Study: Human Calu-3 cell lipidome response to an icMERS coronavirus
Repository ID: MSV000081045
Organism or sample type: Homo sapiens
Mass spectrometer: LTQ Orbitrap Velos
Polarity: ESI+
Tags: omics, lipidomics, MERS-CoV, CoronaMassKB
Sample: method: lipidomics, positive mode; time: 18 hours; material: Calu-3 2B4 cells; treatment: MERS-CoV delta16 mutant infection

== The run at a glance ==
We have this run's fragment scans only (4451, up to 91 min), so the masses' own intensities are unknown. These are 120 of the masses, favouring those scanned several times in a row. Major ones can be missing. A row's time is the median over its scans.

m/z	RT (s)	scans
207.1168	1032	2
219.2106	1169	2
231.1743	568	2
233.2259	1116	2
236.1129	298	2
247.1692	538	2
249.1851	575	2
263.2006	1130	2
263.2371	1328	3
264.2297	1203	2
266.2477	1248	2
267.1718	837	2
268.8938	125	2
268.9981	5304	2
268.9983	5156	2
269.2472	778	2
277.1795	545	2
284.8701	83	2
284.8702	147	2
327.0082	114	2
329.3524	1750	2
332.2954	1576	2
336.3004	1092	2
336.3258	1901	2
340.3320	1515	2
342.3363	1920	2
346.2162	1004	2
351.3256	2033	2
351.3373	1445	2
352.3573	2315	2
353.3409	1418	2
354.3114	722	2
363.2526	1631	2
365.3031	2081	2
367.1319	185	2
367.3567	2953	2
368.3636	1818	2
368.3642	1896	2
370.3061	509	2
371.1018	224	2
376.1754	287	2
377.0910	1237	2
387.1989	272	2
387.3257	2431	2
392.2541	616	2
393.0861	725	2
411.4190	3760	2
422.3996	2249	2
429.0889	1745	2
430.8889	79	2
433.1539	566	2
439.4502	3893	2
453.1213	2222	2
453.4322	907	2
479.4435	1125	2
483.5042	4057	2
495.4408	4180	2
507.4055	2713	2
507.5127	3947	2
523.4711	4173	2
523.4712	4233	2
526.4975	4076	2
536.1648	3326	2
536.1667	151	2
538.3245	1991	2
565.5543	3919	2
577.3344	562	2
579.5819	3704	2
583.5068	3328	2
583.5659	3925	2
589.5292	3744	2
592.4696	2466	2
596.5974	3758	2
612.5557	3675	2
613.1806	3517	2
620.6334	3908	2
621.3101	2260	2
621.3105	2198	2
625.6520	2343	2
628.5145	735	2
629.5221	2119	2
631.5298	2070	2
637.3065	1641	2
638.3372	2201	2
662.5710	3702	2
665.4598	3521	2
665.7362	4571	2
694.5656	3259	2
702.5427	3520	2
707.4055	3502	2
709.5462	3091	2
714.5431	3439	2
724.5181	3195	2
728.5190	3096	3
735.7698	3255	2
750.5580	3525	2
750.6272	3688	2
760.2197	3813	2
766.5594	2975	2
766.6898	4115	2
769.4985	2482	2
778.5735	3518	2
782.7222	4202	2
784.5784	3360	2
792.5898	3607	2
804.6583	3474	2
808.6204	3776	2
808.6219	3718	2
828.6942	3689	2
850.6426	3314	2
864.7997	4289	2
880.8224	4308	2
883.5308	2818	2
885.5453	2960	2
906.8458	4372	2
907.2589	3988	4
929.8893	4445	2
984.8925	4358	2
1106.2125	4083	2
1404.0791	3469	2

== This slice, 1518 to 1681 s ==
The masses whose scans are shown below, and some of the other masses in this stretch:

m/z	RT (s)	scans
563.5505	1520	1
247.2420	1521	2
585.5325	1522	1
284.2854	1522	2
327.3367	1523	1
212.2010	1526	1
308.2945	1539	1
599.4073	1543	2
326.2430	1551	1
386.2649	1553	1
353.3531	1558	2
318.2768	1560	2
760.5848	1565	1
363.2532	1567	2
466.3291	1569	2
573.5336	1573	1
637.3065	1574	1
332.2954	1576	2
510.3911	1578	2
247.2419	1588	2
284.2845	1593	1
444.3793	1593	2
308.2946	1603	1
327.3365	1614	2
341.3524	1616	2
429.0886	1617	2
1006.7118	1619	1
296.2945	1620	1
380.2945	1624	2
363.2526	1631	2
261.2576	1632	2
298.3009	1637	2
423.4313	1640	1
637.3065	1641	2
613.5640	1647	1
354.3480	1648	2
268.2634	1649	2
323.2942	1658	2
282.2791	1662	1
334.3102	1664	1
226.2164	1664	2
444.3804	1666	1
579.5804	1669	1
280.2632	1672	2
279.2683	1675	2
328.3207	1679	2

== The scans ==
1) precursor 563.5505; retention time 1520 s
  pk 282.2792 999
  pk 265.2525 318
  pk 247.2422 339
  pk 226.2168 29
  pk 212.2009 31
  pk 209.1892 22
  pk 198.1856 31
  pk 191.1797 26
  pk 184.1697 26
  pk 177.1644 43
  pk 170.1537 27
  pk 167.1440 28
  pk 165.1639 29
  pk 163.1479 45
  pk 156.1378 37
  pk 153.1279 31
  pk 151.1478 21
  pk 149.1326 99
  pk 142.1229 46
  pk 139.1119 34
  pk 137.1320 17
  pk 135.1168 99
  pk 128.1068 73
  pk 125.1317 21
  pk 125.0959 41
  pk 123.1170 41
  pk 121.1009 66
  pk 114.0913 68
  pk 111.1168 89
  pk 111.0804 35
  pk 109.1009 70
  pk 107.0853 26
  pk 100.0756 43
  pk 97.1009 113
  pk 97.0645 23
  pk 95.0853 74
The ion is C36H71N2O2+. Class: Fatty Acyls.
Peak formulas, by exact mass:
95.0853: C7H11+
97.1009: C7H13+
100.0756: C5H10NO+
109.1009: C8H13+
111.1168: C8H15+
114.0913: C6H12NO+
121.1009: C9H13+
123.1170: C9H15+
125.0959: C8H13O+
128.1068: C7H14NO+
135.1168: C10H15+
142.1229: C8H16NO+
149.1326: C11H17+
163.1479: C12H19+
177.1644: C13H21+
247.2422: C18H31+
265.2525: C18H33O+
282.2792: C18H36NO+

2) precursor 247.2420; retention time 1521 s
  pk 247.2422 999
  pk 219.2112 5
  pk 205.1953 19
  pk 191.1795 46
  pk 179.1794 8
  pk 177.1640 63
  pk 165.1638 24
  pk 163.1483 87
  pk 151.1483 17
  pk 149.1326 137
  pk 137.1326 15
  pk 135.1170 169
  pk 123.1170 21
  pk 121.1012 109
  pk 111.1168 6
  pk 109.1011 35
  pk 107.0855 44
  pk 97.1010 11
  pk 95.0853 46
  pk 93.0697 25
The ion is C18H31+.
Peak formulas, by exact mass:
93.0697: C7H9+
95.0853: C7H11+
97.1010: C7H13+
107.0855: C8H11+
109.1011: C8H13+
121.1012: C9H13+
123.1170: C9H15+
135.1170: C10H15+
137.1326: C10H17+
149.1326: C11H17+ (loss of C7H14)
151.1483: C11H19+ (loss of C7H12)
163.1483: C12H19+ (loss of C6H12)
165.1638: C12H21+ (loss of C6H10)
177.1640: C13H21+ (loss of C5H10)
179.1794: C13H23+ (loss of C5H8)
191.1795: C14H23+ (loss of C4H8)
205.1953: C15H25+ (loss of C3H6)
247.2422: C18H31+ precursor

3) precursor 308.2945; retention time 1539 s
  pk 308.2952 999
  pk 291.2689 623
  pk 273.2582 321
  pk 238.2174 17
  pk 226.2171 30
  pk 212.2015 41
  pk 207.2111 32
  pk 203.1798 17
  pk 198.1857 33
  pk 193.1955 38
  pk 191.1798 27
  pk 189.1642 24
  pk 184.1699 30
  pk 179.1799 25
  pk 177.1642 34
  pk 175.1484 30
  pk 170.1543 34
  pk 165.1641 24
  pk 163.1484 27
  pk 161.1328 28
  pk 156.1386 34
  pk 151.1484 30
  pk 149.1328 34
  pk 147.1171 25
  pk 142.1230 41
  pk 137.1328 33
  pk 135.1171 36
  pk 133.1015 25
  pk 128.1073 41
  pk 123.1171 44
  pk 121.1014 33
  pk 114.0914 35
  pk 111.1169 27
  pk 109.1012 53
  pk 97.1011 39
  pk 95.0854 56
The ion is C20H38NO+.
Peak formulas, by exact mass:
95.0854: C7H11+
97.1011: C7H13+
109.1012: C8H13+
111.1169: C8H15+
114.0914: C6H12NO+
121.1014: C9H13+
123.1171: C9H15+
128.1073: C7H14NO+
135.1171: C10H15+
137.1328: C10H17+
142.1230: C8H16NO+
147.1171: C11H15+
149.1328: C11H17+
151.1484: C11H19+
156.1386: C9H18NO+
161.1328: C12H17+
163.1484: C12H19+
170.1543: C10H20NO+
177.1642: C13H21+
179.1799: C13H23+
184.1699: C11H22NO+
191.1798: C14H23+
193.1955: C14H25+
198.1857: C12H24NO+
207.2111: C15H27+
212.2015: C13H26NO+ (loss of C7H12)
226.2171: C14H28NO+ (loss of C6H10)
273.2582: C20H33+ (loss of H2O + NH3)
291.2689: C20H35O+ (loss of NH3)
308.2952: C20H38NO+ precursor

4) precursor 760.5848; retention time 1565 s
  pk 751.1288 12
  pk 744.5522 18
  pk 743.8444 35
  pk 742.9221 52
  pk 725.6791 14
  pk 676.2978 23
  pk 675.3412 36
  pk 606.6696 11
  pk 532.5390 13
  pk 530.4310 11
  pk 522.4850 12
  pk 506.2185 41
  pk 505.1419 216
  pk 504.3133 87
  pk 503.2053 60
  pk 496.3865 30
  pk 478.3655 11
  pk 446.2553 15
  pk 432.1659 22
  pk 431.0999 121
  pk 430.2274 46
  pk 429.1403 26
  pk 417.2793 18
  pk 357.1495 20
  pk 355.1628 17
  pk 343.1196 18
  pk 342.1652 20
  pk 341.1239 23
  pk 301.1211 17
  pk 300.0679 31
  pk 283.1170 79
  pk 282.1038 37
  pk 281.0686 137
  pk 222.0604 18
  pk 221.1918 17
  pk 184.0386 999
The ion is C42H83NO8P+. Class: Glycerophospholipids.
Peak formulas, by exact mass:
184.0386: C11H6NO2+

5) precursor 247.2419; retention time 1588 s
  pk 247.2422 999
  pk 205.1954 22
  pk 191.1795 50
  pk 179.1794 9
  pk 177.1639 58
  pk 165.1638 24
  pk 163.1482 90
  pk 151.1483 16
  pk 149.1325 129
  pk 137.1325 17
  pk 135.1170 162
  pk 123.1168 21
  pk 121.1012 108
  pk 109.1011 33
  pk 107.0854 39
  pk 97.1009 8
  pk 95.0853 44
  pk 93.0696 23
The ion is C18H31+.
Peak formulas, by exact mass:
93.0696: C7H9+
95.0853: C7H11+
97.1009: C7H13+
107.0854: C8H11+
109.1011: C8H13+
121.1012: C9H13+
123.1168: C9H15+
135.1170: C10H15+
137.1325: C10H17+
149.1325: C11H17+ (loss of C7H14)
151.1483: C11H19+ (loss of C7H12)
163.1482: C12H19+ (loss of C6H12)
165.1638: C12H21+ (loss of C6H10)
177.1639: C13H21+ (loss of C5H10)
179.1794: C13H23+ (loss of C5H8)
191.1795: C14H23+ (loss of C4H8)
205.1954: C15H25+ (loss of C3H6)
247.2422: C18H31+ precursor

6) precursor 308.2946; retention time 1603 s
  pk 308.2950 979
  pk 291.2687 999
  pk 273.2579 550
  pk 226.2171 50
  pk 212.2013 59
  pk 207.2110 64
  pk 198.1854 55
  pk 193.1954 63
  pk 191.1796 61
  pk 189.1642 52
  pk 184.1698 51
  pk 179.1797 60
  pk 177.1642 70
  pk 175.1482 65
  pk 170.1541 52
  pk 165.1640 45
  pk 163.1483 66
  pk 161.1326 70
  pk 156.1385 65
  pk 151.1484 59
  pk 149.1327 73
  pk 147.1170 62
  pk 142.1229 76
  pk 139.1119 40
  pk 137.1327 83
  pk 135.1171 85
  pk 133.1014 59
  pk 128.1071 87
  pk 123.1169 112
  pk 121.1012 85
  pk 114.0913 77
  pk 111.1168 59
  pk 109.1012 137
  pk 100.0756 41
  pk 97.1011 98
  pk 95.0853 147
The ion is C20H38NO+.
Peak formulas, by exact mass:
95.0853: C7H11+
97.1011: C7H13+
100.0756: C5H10NO+
109.1012: C8H13+
111.1168: C8H15+
114.0913: C6H12NO+
121.1012: C9H13+
123.1169: C9H15+
128.1071: C7H14NO+
133.1014: C10H13+
135.1171: C10H15+
137.1327: C10H17+
142.1229: C8H16NO+
147.1170: C11H15+
149.1327: C11H17+
151.1484: C11H19+
156.1385: C9H18NO+
161.1326: C12H17+
163.1483: C12H19+
165.1640: C12H21+
170.1541: C10H20NO+
177.1642: C13H21+
179.1797: C13H23+
184.1698: C11H22NO+
191.1796: C14H23+
193.1954: C14H25+
198.1854: C12H24NO+
207.2110: C15H27+
212.2013: C13H26NO+ (loss of C7H12)
226.2171: C14H28NO+ (loss of C6H10)
273.2579: C20H33+ (loss of H2O + NH3)
291.2687: C20H35O+ (loss of NH3)
308.2950: C20H38NO+ precursor

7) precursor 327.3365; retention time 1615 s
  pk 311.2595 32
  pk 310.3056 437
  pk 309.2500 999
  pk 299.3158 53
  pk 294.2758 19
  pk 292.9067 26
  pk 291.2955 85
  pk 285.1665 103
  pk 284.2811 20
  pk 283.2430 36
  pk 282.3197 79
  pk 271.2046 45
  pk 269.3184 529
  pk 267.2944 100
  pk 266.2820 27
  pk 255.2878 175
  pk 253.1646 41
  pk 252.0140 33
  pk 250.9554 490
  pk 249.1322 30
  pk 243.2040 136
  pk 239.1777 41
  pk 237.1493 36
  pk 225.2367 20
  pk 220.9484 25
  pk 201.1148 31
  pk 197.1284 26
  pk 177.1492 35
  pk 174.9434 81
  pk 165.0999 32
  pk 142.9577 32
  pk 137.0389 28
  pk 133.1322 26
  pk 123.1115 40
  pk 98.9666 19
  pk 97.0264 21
Ion formula probably C20H43N2O+.

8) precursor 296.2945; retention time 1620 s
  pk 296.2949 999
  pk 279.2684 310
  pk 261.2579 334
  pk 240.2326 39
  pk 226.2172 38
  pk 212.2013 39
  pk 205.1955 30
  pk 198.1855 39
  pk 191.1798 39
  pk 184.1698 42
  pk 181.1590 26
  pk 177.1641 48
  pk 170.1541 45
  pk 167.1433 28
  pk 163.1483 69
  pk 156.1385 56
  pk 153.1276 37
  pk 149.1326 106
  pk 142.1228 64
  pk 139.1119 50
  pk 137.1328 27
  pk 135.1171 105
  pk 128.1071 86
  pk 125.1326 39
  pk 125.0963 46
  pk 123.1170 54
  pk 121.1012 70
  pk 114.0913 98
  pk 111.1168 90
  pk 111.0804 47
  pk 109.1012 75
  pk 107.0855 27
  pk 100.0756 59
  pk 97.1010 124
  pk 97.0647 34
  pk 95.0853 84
The ion is C19H38NO+. Class: Fatty Acyls.
Peak formulas, by exact mass:
95.0853: C7H11+
97.0647: C6H9O+
97.1010: C7H13+
100.0756: C5H10NO+
107.0855: C8H11+
109.1012: C8H13+
111.0804: C7H11O+
111.1168: C8H15+
114.0913: C6H12NO+
121.1012: C9H13+
123.1170: C9H15+
125.0963: C8H13O+
125.1326: C9H17+
128.1071: C7H14NO+
135.1171: C10H15+
137.1328: C10H17+
139.1119: C9H15O+
142.1228: C8H16NO+
149.1326: C11H17+
153.1276: C10H17O+
156.1385: C9H18NO+
167.1433: C11H19O+
170.1541: C10H20NO+
181.1590: C12H21O+
184.1698: C11H22NO+
198.1855: C12H24NO+ (loss of C7H14)
212.2013: C13H26NO+ (loss of C6H12)
226.2172: C14H28NO+ (loss of C5H10)
240.2326: C15H30NO+ (loss of C4H8)
261.2579: C19H33+ (loss of H2O + NH3)
279.2684: C19H35O+ (loss of NH3)
296.2949: C19H38NO+ precursor

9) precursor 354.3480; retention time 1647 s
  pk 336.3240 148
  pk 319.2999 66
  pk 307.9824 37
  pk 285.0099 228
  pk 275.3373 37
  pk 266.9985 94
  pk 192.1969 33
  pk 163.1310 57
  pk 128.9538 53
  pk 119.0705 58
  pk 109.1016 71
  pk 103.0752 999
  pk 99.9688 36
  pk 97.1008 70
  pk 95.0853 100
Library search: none. Formula: undetermined. By mass alone: 119.0705 C5H11O3+, 109.1016 C8H13+, 103.0752 C5H11O2+, 97.1008 C7H13+, 95.0853 C7H11+.

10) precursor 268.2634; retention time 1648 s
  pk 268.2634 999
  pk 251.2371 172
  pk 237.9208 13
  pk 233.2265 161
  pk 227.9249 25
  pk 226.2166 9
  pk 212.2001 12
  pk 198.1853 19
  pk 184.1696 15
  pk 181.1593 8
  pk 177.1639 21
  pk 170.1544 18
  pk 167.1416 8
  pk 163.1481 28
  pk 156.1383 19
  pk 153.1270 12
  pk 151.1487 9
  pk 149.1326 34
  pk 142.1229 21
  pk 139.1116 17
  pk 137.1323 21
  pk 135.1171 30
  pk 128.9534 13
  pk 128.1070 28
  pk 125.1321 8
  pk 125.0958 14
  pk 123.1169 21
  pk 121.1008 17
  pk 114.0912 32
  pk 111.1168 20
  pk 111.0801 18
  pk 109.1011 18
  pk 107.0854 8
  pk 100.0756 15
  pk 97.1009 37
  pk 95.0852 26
The ion is C17H34NO+.
Peak formulas, by exact mass:
95.0852: C7H11+
97.1009: C7H13+
100.0756: C5H10NO+
107.0854: C8H11+
109.1011: C8H13+
111.0801: C7H11O+
111.1168: C8H15+
114.0912: C6H12NO+
121.1008: C9H13+
123.1169: C9H15+
125.0958: C8H13O+
125.1321: C9H17+
128.1070: C7H14NO+
135.1171: C10H15+
137.1323: C10H17+
139.1116: C9H15O+
142.1229: C8H16NO+
151.1487: C11H19+
153.1270: C10H17O+
156.1383: C9H18NO+
170.1544: C10H20NO+ (loss of C7H14)
181.1593: C12H21O+ (loss of C5H13N)
184.1696: C11H22NO+ (loss of C6H12)
198.1853: C12H24NO+ (loss of C5H10)
212.2001: C13H26NO+ (loss of C4H8)
226.2166: C14H28NO+ (loss of C3H6)
233.2265: C17H29+ (loss of H2O + NH3)
251.2371: C17H31O+ (loss of NH3)
268.2634: C17H34NO+ precursor

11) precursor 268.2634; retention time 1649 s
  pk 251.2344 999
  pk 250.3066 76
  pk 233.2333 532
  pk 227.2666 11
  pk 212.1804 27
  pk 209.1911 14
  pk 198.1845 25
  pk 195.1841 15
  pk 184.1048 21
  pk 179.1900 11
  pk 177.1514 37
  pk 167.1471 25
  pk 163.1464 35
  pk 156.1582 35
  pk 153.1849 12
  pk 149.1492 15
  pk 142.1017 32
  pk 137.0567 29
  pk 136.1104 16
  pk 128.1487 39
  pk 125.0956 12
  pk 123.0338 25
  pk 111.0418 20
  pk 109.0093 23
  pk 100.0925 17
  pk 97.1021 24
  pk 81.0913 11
Ion formula probably C17H34NO+.

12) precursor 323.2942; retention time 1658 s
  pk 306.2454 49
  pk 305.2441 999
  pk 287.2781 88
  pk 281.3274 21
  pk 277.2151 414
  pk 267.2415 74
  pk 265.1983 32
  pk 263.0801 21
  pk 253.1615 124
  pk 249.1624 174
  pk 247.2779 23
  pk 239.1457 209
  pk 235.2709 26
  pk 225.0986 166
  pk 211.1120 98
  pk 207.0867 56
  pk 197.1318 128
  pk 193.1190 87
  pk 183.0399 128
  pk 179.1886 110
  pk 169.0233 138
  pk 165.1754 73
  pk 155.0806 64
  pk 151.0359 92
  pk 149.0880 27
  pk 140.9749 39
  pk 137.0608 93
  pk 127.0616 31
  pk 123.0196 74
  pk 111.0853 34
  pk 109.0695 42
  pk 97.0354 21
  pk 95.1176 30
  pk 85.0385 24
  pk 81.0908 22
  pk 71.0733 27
Ion formula probably C21H39O2+. A better scan would help confirm this. Some main peaks are unassigned, so the spectrum may be mixed.

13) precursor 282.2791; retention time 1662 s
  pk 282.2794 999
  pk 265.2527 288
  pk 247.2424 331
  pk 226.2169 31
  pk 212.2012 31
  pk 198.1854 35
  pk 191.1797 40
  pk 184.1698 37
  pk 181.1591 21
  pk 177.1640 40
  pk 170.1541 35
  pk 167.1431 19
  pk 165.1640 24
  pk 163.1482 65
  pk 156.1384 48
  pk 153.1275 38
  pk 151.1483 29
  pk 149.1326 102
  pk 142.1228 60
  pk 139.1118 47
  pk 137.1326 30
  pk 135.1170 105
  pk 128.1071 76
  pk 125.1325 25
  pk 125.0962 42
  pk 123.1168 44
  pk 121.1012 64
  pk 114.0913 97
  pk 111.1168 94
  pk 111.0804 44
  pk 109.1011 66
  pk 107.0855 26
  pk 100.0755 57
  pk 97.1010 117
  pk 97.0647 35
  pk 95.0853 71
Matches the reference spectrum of FA 18:1 amide: C18H35NO, ion [M+H]+. Class: fatty acid amide.
Peak formulas, by exact mass:
95.0853: C7H11+
97.0647: C6H9O+
97.1010: C7H13+
100.0755: C5H10NO+
107.0855: C8H11+
109.1011: C8H13+
111.0804: C7H11O+
111.1168: C8H15+
114.0913: C6H12NO+
121.1012: C9H13+
123.1168: C9H15+
125.0962: C8H13O+
125.1325: C9H17+
128.1071: C7H14NO+
135.1170: C10H15+
137.1326: C10H17+
139.1118: C9H15O+
142.1228: C8H16NO+
149.1326: C11H17+
151.1483: C11H19+
153.1275: C10H17O+
156.1384: C9H18NO+
165.1640: C12H21+
167.1431: C11H19O+
170.1541: C10H20NO+
181.1591: C12H21O+
184.1698: C11H22NO+ (loss of C7H14)
198.1854: C12H24NO+ (loss of C6H12)
212.2012: C13H26NO+ (loss of C5H10)
226.2169: C14H28NO+ (loss of C4H8)
247.2424: C18H31+ (loss of H2O + NH3)
265.2527: C18H33O+ (loss of NH3)
282.2794: C18H36NO+ precursor

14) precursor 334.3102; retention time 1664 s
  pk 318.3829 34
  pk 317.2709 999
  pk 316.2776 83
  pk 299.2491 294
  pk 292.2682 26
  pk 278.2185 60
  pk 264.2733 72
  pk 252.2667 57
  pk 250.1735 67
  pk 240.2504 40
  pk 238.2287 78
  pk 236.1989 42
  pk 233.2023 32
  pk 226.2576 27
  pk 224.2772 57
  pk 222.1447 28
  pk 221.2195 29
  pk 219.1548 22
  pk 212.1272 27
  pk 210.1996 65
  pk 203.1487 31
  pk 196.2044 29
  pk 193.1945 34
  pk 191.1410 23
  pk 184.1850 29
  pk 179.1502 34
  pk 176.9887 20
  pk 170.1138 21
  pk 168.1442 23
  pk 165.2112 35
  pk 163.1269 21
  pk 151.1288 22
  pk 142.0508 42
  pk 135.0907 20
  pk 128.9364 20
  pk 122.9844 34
Ion formula probably C22H40NO+.

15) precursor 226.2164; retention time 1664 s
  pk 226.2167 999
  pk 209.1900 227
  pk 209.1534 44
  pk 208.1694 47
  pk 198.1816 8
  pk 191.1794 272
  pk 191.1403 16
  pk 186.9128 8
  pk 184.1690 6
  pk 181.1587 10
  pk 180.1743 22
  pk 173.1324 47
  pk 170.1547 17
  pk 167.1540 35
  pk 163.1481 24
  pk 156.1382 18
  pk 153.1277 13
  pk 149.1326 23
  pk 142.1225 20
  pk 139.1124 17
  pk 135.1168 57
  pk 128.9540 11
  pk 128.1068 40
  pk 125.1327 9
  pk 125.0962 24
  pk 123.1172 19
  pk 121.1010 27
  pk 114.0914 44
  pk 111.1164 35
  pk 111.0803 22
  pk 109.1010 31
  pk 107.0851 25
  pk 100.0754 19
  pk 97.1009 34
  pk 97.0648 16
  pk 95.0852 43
Tentatively the lipid FA 14:1 amide (C14H27NO, [M+H]+).
Peak formulas, by exact mass:
95.0852: C7H11+
97.0648: C6H9O+
97.1009: C7H13+
100.0754: C5H10NO+
107.0851: C8H11+
109.1010: C8H13+
111.0803: C7H11O+
111.1164: C8H15+
114.0914: C6H12NO+
121.1010: C9H13+
123.1172: C9H15+
125.0962: C8H13O+
128.1068: C7H14NO+ (loss of C7H14)
139.1124: C9H15O+ (loss of C5H13N)
142.1225: C8H16NO+ (loss of C6H12)
149.1326: C11H17+
153.1277: C10H17O+ (loss of C4H11N)
156.1382: C9H18NO+ (loss of C5H10)
163.1481: C12H19+
170.1547: C10H20NO+ (loss of C4H8)
180.1743: C12H22N+ (loss of C2H6O)
191.1794: C14H23+ (loss of H2O + NH3)
209.1900: C14H25O+ (loss of NH3)
226.2167: C14H28NO+ precursor

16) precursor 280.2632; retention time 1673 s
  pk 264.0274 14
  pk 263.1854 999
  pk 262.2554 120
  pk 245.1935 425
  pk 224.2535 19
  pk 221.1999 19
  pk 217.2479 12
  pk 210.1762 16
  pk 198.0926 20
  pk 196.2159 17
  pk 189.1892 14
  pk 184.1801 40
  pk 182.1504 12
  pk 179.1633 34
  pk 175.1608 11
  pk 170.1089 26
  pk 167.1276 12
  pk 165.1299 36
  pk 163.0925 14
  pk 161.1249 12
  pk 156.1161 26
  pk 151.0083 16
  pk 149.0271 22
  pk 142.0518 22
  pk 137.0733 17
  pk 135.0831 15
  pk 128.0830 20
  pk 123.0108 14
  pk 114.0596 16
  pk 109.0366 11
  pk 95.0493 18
The ion is C18H34NO+. A better scan would help confirm this. Some main peaks are unassigned, so the spectrum may be mixed.

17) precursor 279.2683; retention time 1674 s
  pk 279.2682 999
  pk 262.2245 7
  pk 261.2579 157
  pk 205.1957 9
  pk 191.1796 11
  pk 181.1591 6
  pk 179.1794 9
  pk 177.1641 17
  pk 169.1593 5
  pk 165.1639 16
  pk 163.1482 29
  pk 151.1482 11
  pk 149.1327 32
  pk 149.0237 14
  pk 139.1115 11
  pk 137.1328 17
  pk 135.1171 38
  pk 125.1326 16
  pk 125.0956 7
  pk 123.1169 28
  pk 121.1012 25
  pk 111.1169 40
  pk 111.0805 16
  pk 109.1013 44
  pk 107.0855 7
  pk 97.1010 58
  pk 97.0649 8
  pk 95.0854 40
Tentatively the lipid FA 19:1 (C19H36O2, [M+H-H2O]+).
Peak formulas, by exact mass:
95.0854: C7H11+
97.0649: C6H9O+
97.1010: C7H13+
107.0855: C8H11+
109.1013: C8H13+
111.0805: C7H11O+
111.1169: C8H15+
121.1012: C9H13+
123.1169: C9H15+
125.0956: C8H13O+
125.1326: C9H17+
135.1171: C10H15+
137.1328: C10H17+
139.1115: C9H15O+
149.1327: C11H17+
151.1482: C11H19+
163.1482: C12H19+
165.1639: C12H21+
177.1641: C13H21+
179.1794: C13H23+
181.1591: C12H21O+ (loss of C7H14)
191.1796: C14H23+ (loss of C5H12O)
205.1957: C15H25+ (loss of C4H10O)
261.2579: C19H33+ (loss of H2O)
279.2682: C19H35O+ precursor

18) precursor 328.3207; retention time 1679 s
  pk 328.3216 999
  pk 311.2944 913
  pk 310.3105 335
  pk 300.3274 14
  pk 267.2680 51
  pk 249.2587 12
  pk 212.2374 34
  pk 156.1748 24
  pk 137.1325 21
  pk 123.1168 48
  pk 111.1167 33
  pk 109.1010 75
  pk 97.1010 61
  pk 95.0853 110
Likely NAE 18:0, CCCCCCCCCCCCCCCCCC(=O)NCCO or a close isomer (C20H41NO2, [M+H]+). Class: Organonitrogen compounds.
Peak formulas, by exact mass:
95.0853: C7H11+
97.1010: C7H13+
109.1010: C8H13+
123.1168: C9H15+
267.2680: C18H35O+ (loss of C2H7NO)
310.3105: C20H40NO+ (loss of H2O)
311.2944: C20H39O2+ (loss of NH3)
328.3216: C20H42NO2+ precursor

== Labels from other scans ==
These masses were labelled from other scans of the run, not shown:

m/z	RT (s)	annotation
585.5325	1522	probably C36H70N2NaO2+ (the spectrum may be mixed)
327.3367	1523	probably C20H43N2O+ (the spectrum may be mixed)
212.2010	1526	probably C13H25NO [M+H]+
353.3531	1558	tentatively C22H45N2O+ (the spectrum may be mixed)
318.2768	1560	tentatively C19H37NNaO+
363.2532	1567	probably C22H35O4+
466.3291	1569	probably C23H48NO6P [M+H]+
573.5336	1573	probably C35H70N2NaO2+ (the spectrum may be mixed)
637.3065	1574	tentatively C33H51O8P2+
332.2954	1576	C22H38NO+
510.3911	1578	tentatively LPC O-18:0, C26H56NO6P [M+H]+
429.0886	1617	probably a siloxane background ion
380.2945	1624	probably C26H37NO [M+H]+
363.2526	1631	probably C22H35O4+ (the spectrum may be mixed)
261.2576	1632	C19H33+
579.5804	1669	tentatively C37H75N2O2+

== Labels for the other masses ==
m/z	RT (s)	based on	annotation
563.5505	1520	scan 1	C36H71N2O2+
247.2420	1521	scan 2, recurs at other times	C18H31+ (perhaps background, or a peak's tail)
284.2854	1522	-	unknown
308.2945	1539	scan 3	C20H38NO+
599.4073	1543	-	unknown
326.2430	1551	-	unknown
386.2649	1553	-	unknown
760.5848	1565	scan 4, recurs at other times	C42H83NO8P+ (perhaps background, or a peak's tail)
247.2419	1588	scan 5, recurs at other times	C18H31+ (perhaps background, or a peak's tail)
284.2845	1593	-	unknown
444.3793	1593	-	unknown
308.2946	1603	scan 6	C20H38NO+
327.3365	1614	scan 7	tentatively C20H43N2O+
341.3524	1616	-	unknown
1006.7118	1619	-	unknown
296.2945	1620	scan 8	C19H38NO+
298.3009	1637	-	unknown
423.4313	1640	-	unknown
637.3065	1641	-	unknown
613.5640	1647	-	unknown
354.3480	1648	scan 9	unknown
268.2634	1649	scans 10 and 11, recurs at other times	C17H34NO+ (perhaps background, or a peak's tail)
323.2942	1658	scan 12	tentatively C21H39O2+ (the spectrum may be mixed)
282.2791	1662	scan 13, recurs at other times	putatively FA 18:1 amide, C18H35NO [M+H]+, usually a lab contaminant (perhaps background, or a peak's tail)
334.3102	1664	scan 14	tentatively C22H40NO+
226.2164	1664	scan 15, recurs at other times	tentatively FA 14:1 amide, C14H27NO [M+H]+ (perhaps background, or a peak's tail)
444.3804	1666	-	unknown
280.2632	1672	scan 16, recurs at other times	probably C18H34NO+ (the spectrum may be mixed) (perhaps background, or a peak's tail)
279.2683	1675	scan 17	tentatively FA 19:1, C19H36O2 [M+H-H2O]+
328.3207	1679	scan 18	likely NAE 18:0 or an isomer, C20H41NO2 [M+H]+